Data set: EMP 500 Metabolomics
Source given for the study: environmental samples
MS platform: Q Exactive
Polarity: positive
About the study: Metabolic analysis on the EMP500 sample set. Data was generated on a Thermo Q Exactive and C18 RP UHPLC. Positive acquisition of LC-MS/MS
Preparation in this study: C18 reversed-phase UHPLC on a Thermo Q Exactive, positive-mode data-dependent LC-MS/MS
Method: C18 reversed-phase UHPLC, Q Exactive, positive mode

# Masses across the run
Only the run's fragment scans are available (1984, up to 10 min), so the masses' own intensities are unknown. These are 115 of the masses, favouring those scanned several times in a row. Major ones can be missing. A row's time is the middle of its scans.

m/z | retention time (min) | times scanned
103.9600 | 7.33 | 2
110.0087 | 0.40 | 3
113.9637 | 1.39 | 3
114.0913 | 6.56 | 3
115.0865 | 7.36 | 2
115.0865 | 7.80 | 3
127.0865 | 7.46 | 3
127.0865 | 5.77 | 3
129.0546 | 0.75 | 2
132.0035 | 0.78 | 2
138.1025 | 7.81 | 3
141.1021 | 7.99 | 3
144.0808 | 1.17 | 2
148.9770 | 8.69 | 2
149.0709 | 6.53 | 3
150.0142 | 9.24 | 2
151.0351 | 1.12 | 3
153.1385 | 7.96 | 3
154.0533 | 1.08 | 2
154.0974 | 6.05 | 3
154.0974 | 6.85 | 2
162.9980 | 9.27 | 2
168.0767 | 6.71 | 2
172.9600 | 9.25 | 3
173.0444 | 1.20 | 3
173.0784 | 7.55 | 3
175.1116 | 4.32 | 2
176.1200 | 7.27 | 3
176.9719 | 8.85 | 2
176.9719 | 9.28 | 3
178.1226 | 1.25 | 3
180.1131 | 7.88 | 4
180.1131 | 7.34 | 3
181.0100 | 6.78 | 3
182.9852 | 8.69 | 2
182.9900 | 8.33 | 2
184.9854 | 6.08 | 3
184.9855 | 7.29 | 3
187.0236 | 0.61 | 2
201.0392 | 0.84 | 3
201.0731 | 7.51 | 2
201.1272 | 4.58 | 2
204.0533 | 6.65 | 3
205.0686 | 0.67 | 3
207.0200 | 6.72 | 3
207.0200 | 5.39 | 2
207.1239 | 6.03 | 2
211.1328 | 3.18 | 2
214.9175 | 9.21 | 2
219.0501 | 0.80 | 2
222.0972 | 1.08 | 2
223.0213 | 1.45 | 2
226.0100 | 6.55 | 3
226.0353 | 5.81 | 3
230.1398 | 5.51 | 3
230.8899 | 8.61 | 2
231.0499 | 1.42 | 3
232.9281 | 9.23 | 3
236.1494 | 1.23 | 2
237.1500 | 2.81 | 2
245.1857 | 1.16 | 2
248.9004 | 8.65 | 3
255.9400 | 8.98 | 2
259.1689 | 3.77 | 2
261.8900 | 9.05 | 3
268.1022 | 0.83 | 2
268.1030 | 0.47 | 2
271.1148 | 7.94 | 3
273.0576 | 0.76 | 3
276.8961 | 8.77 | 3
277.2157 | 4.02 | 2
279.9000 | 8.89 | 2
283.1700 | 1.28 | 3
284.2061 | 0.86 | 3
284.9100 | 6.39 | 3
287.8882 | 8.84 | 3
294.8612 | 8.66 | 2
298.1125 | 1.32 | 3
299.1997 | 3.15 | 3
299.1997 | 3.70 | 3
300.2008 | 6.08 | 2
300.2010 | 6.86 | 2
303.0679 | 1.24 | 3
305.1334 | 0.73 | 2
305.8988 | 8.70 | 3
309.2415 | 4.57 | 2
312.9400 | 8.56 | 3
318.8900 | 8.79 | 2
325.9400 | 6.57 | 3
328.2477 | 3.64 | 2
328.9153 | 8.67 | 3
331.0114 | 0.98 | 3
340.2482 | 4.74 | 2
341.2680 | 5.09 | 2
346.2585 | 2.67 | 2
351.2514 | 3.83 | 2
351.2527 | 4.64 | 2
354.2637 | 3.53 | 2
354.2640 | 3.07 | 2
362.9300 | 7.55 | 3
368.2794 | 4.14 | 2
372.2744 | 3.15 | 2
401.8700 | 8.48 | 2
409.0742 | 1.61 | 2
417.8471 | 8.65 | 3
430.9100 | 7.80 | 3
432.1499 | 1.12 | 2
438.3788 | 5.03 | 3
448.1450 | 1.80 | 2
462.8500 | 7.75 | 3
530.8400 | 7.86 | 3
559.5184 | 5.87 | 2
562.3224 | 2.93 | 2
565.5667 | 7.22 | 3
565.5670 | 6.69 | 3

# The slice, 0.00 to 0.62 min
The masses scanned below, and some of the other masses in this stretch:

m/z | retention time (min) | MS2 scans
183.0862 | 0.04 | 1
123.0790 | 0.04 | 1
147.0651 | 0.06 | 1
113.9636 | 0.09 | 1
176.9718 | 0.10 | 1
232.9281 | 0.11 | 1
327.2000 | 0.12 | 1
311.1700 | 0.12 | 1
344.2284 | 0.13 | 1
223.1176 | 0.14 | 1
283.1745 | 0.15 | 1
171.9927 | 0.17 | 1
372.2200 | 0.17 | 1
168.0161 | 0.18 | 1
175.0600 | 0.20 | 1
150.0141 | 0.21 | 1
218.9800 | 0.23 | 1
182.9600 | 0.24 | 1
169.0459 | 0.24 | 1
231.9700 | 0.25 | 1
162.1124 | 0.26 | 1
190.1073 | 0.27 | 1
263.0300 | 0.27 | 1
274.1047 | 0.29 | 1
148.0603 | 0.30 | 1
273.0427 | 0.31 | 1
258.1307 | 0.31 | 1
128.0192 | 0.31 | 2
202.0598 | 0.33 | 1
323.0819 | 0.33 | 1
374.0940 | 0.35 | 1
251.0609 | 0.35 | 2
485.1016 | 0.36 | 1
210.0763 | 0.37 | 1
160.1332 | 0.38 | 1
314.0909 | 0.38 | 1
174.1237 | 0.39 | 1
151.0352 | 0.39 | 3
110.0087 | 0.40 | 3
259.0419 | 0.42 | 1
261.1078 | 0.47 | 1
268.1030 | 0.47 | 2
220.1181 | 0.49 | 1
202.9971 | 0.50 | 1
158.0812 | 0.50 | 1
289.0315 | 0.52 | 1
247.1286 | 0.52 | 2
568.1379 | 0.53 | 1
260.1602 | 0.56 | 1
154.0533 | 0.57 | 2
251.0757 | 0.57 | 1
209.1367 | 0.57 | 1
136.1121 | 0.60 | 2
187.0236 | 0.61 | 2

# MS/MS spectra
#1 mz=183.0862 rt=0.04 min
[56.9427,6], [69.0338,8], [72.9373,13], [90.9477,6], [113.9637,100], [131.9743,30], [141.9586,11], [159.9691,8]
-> The ion is C6H15O6+. Some main peaks are unassigned, so the spectrum may be mixed.

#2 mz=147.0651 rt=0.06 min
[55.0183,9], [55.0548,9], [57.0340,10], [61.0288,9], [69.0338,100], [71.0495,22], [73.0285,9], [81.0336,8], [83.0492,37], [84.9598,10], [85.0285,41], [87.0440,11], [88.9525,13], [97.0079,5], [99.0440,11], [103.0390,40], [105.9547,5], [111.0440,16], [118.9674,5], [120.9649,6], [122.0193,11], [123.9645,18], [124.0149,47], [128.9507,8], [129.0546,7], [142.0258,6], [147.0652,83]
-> The ion is C6H11O4+. (p = 1.00).
Fragment ions: 147.0652 precursor; 129.0546 C6H9O3+ (H2O lost); 111.0440 C6H7O2+ (2 H2O lost); 103.0390 C4H7O3+ (C2H4O lost); 99.0440 C5H7O2+ (CH4O2 lost); 87.0440 C4H7O2+ (C2H4O2 lost); 85.0285 C4H5O2+ (C2H6O2 lost); 83.0492 C5H7O+ (CH2O2 + H2O lost); 81.0336 C5H5O+; 73.0285 C3H5O2+ (C3H6O2 lost); 71.0495 C4H7O+ (C2H4O3 lost); 69.0338 C4H5O+ (C2H6O3 lost); 61.0288 C2H5O2+ (C4H6O2 lost); 57.0340 C3H5O+ (C3H6O3 lost); 55.0548 C4H7+ (C2H4O4 lost); 55.0183 C3H3O+ (C3H8O3 lost)
Possible structures (probability): Isosorbide, OC1COC2C(O)COC12 as [M+H]+ 0.21; 1,5-anhydro-glucitol, OCC1OCC(O)C(O)C1O as [M+H-H2O]+ 0.08; Arabino-2-deoxyhexose, OCC1OC(O)CC(O)C1O as [M+H-H2O]+ 0.07; 2-[(1R)-1,2-dihydroxyethyl]oxolane-3,4-diol, OCC(O)C1OCC(O)C1O as [M+H-H2O]+ 0.05; 5-[(1R)-1,2-dihydroxyethyl]oxolane-2,4-diol, OCC(O)C1OC(O)CC1O as [M+H-H2O]+ 0.03; not listed 0.56

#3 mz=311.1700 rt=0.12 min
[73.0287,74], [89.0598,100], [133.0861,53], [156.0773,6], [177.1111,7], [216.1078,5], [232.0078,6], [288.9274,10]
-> C13H27O8+; most likely C13H26O8 as [M+H]+. No structure assigned. (p = 0.98). Class: Carboxylic acids and derivatives.
Fragment ions: 133.0861 C6H13O3+; 89.0598 C4H9O2+; 73.0287 C3H5O2+
Possible structures for C13H26O8 [M+H]+ (probability): O=COCCOCCOCCOCCOCCOCCO 0.58; O=C(O)CCOCCOCCOCCOCCOCCO 0.03; not listed 0.39

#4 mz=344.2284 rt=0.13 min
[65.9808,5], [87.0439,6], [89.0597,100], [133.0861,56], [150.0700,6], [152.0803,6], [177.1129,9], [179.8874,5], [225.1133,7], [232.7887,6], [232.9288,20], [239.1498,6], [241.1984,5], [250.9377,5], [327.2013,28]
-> heptaethylene glycol, OCCOCCOCCOCCOCCOCCOCCO; C14H30O8, [M+NH4]+. No standard was run. (p = 0.93). Class: Organooxygen compounds.
Fragment ions: 327.2013 C14H31O8+ (NH3 lost); 239.1498 C10H23O6+ (piece *OCCOCCOCCOCCOCCO); 177.1129 C8H17O4+ (piece *CCOCCOCCOCCO); 133.0861 C6H13O3+ (piece *CCOCCOCCO); 89.0597 C4H9O2+ (piece *CCOCCO); 87.0439 C4H7O2+
Possible structures for C14H30O8 [M+NH4]+ (probability): heptaethylene glycol, OCCOCCOCCOCCOCCOCCOCCO 0.93; not listed 0.07

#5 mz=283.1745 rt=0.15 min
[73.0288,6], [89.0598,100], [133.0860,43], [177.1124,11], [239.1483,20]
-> Putatively Hexaethylene glycol (C12H26O7, [M+H]+): OCCOCCOCCOCCOCCOCCO. Compound class: Organooxygen compounds.
Fragment ions: 239.1483 C10H23O6+ (C2H4O lost); 177.1124 C8H17O4+ (piece *CCOCCOCCOCCO); 133.0860 C6H13O3+ (piece *CCOCCOCCO); 89.0598 C4H9O2+ (piece *CCOCCO)

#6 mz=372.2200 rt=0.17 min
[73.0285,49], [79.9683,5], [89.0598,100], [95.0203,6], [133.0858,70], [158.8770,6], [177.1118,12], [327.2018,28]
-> C15H34NO9+; most likely C15H30O9 as [M+NH4]+. No structure assigned. (p = 0.99). Class: Carboxylic acids and derivatives.
Fragment ions: 327.2018 C14H31O8+ (CH3NO lost); 177.1118 C8H17O4+; 133.0858 C6H13O3+; 89.0598 C4H9O2+; 73.0285 C3H5O2+
Possible structures for C15H30O9 [M+NH4]+ (probability): O=COCCOCCOCCOCCOCCOCCOCCO (in silico) 0.22; O=C(O)CCOCCOCCOCCOCCOCCOCCO 0.05; not listed 0.73

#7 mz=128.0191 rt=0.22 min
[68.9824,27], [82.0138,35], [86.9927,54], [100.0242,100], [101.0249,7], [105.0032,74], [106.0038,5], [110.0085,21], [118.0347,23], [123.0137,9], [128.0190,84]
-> Reads as magnesium adduct ion (MgC3H6NO3+). (p = 0.73)

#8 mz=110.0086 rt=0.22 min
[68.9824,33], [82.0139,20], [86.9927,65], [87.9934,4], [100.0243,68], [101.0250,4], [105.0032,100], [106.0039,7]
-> Reads as magnesium adduct ion (MgC3H4NO2+). (p = 0.96)

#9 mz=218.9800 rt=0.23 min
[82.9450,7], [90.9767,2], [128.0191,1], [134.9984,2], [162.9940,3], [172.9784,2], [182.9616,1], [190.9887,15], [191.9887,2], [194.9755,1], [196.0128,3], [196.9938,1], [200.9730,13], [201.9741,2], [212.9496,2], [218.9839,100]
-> Reads as inorganic or metal-containing ion. A better scan would help confirm this. (p = 0.78)

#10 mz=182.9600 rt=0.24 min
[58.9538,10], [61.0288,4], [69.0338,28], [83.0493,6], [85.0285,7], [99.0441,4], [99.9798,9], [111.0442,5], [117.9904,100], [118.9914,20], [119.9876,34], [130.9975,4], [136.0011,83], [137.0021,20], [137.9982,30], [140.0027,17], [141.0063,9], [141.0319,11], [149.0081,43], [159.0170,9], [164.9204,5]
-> No confident formula. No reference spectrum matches.

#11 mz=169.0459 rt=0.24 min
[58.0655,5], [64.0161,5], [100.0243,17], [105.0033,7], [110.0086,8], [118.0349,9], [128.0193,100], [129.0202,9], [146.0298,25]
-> Reads as magnesium adduct ion (MgC5H9N2O3+). (p = 0.93)

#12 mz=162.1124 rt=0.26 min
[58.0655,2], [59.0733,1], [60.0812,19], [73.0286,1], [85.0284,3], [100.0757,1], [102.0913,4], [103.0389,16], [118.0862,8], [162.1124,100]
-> The ion is C7H16NO3+. (p = 1.00).
Fragment ions: 162.1124 precursor; 118.0862 C5H12NO2+ (C2H4O lost); 103.0389 C4H7O3+ (C3H9N lost); 102.0913 C5H12NO+ (C2H4O2 lost); 100.0757 C5H10NO+ (C2H6O2 lost); 85.0284 C4H5O2+; 73.0286 C3H5O2+ (C4H11NO lost); 60.0812 C3H10N+; 58.0655 C3H8N+

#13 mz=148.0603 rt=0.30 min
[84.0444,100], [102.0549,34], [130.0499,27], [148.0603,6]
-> Level 2: glutamic acid | C5H9NO4 | [M+H]+ | OC(=O)CCC(N)C(=O)O. Belongs to Carboxylic acids and derivatives.
Fragment ions: 148.0603 precursor; 130.0499 C5H8NO3+ (H2O lost); 102.0549 C4H8NO2+ (CH2O2 lost); 84.0444 C4H6NO+ (CH2O2 + H2O lost)

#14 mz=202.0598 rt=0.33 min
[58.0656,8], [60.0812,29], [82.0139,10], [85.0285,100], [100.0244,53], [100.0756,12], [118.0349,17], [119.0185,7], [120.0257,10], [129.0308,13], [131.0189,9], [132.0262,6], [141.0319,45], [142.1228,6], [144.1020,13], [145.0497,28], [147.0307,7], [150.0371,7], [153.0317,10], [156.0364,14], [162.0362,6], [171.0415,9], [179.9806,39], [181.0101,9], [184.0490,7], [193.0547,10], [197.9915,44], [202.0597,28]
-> Tentative composition C6H14NNaO3P+. This ion alone may not settle the call.

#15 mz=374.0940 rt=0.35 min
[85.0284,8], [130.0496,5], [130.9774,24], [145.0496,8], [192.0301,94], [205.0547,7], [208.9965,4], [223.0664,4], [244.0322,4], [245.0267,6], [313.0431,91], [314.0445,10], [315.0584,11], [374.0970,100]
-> Low-mass fragments fit 130.0496 C5H8NO3+, 85.0284 C4H5O2+. Candidate ion formulas, none certain: C18H14F2N3O4+, score 0.09. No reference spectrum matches.

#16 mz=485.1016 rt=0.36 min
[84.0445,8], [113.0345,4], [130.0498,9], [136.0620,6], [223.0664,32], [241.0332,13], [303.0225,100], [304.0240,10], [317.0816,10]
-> Low-mass fragments fit 130.0498 C5H8NO3+, 84.0445 C4H6NO+. No confident formula. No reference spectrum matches.

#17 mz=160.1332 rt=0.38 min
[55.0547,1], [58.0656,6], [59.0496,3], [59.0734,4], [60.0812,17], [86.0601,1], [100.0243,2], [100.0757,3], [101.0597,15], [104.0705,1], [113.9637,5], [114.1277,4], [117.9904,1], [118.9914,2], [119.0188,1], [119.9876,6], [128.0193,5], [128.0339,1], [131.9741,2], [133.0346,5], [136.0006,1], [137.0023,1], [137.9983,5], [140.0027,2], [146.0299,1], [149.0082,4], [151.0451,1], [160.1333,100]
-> The ion is C8H18NO2+. (p = 0.99).
Fragment ions: 160.1333 precursor; 114.1277 C7H16N+ (CH2O2 lost); 104.0705 C4H10NO2+ (C4H8 lost); 101.0597 C5H9O2+ (C3H9N lost); 100.0757 C5H10NO+ (C3H8O lost); 86.0601 C4H8NO+ (C4H10O lost); 60.0812 C3H10N+; 59.0496 C3H7O+; 58.0656 C3H8N+; 55.0547 C4H7+

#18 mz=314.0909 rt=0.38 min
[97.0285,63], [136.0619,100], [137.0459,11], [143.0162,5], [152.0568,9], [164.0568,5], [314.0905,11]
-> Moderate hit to 5'-Deoxy-5'-(methylsulfinyl)adenosine, CS(=O)CC1OC(n2cnc3c(N)ncnc32)C(O)C1O; C11H15N5O4S as [M+H]+. The formula is firmer than the structure. Belongs to Nucleosides, nucleotides, and analogues / 5'-deoxyribonucleosides.
Fragment ions: 314.0905 precursor; 164.0568 C6H6N5O+; 143.0162 C6H7O2S+; 136.0619 C5H6N5+; 97.0285 C5H5O2+

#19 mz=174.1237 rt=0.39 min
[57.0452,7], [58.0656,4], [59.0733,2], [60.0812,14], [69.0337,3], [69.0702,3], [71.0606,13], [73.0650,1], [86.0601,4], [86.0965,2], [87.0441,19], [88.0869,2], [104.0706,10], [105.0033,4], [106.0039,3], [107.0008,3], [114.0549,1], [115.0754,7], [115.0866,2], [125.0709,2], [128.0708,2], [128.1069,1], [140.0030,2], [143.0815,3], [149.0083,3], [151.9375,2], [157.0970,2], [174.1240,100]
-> C7H16N3O2+; most likely C7H15N3O2 as [M+H]+. No structure assigned. (p = 0.83). Class: Carboxylic acids and derivatives.
Fragment ions: 174.1240 precursor; 157.0970 C7H13N2O2+ (NH3 lost); 143.0815 C6H11N2O2+ (CH5N lost); 128.0708 C6H10NO2+ (CH6N2 lost); 125.0709 C6H9N2O+; 115.0866 C5H11N2O+ (C2H5NO lost); 115.0754 C6H11O2+ (CH5N3 lost); 114.0549 C5H8NO2+ (C2H8N2 lost); 104.0706 C4H10NO2+ (C3H6N2 lost); 88.0869 C3H10N3+ (C4H6O2 lost); 87.0441 C4H7O2+ (C3H9N3 lost); 86.0965 C5H12N+ (C2H4N2O2 lost); 86.0601 C4H8NO+ (C3H8N2O lost); 71.0606 C3H7N2+; 69.0702 C5H9+; 69.0337 C4H5O+; 60.0812 C3H10N+; 58.0656 C3H8N+; 57.0452 C2H5N2+
Possible structures for C7H15N3O2 [M+H]+ (probability): CN=C(NC)NCCCC(=O)O (in silico) 0.18; C[N+](C)=C(N)NCCCC(=O)[O-] (in silico) 0.03; not listed 0.79

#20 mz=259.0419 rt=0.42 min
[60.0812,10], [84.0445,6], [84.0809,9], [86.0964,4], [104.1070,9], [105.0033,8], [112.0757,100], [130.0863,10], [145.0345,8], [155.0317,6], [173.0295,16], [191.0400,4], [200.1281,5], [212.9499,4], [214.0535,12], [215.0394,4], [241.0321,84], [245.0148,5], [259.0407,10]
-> Tentative composition C8H12NaO8+. A better scan would help confirm this.

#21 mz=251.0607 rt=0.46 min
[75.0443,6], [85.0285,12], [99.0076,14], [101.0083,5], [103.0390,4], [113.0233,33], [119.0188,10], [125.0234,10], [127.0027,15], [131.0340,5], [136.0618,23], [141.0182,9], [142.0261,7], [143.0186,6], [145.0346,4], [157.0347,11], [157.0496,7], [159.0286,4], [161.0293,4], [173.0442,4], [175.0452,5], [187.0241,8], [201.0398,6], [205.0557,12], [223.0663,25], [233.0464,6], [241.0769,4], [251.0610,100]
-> Losses from the precursor: CO to 223.0663, CH2O2 to 205.0557, C5H8O4 to 119.0188. No confident formula. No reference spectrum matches.

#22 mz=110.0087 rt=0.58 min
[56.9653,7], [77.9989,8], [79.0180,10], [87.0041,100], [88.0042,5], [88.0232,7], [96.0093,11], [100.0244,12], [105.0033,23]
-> Reads as magnesium adduct ion (MgC3H4NO2+). (p = 0.94)

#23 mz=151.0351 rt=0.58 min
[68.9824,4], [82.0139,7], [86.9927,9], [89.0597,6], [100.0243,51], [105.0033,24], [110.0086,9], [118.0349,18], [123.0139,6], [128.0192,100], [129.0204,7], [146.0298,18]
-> Reads as magnesium adduct ion (MgC5H7N2O2+). (p = 0.79)

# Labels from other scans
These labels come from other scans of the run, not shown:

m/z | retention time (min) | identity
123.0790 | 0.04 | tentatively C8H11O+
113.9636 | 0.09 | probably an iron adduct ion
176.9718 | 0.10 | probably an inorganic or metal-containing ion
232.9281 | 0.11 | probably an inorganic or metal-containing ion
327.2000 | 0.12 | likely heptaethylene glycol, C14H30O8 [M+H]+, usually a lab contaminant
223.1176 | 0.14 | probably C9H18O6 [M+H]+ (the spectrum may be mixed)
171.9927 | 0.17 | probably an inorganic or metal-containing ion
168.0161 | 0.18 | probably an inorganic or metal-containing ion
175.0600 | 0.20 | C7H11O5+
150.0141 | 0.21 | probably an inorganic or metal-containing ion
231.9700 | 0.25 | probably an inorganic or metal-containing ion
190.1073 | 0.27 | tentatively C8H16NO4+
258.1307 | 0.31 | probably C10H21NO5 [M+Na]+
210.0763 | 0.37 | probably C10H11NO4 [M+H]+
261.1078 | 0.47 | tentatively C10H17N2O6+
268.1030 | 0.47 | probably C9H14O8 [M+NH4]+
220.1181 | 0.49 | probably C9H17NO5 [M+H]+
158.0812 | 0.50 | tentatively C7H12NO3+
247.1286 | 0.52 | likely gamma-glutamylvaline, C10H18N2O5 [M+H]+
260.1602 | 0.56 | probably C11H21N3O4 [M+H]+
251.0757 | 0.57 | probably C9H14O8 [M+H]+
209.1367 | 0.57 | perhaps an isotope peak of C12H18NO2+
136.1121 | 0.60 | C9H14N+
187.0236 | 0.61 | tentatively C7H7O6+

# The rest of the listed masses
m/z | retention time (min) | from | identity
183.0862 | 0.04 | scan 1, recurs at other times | probably C6H15O6+ (the spectrum may be mixed) (perhaps background, or a peak's tail)
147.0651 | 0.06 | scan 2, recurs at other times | C6H11O4+ (perhaps background, or a peak's tail)
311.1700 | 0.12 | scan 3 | probably C13H26O8 [M+H]+
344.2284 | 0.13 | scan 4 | heptaethylene glycol, C14H30O8 [M+NH4]+, usually a lab contaminant
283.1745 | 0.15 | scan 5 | putatively Hexaethylene glycol, C12H26O7 [M+H]+, usually a lab contaminant
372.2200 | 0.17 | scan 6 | probably C15H30O9 [M+NH4]+
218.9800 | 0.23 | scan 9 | probably an inorganic or metal-containing ion
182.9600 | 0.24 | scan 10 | unknown
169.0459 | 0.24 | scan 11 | probably a magnesium adduct ion
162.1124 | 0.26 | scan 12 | C7H16NO3+
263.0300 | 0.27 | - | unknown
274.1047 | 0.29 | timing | probably [M+K]+ of the molecule that gives 258.1307 (C10H21NO5)
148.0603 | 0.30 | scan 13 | putatively glutamic acid, C5H9NO4 [M+H]+
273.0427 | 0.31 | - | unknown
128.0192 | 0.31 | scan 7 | probably a magnesium adduct ion
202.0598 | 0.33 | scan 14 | tentatively C6H14NNaO3P+
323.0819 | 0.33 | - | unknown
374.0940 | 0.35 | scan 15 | unknown
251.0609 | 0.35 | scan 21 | unknown
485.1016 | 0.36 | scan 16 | unknown
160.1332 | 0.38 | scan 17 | C8H18NO2+
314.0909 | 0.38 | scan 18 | tentatively 5'-Deoxy-5'-(methylsulfinyl)adenosine or an isomer, C11H15N5O4S [M+H]+
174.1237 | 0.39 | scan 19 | probably C7H15N3O2 [M+H]+
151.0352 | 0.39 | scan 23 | probably a magnesium adduct ion
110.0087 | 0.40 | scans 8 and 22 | probably a magnesium adduct ion
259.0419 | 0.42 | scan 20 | tentatively C8H12NaO8+
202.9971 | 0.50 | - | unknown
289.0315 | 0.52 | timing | probably [M+K]+ of the molecule that gives 251.0757 (C9H14O8)
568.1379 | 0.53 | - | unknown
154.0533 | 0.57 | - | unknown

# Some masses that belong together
- At 0.31 min, 2 masses probably come from one molecule, C10H21NO5: 258.1307 [M+Na]+ and 274.1047 [M+K]+.
- At 0.57 min, 2 masses probably come from one molecule, C9H14O8: 251.0757 [M+H]+ and 289.0315 [M+K]+.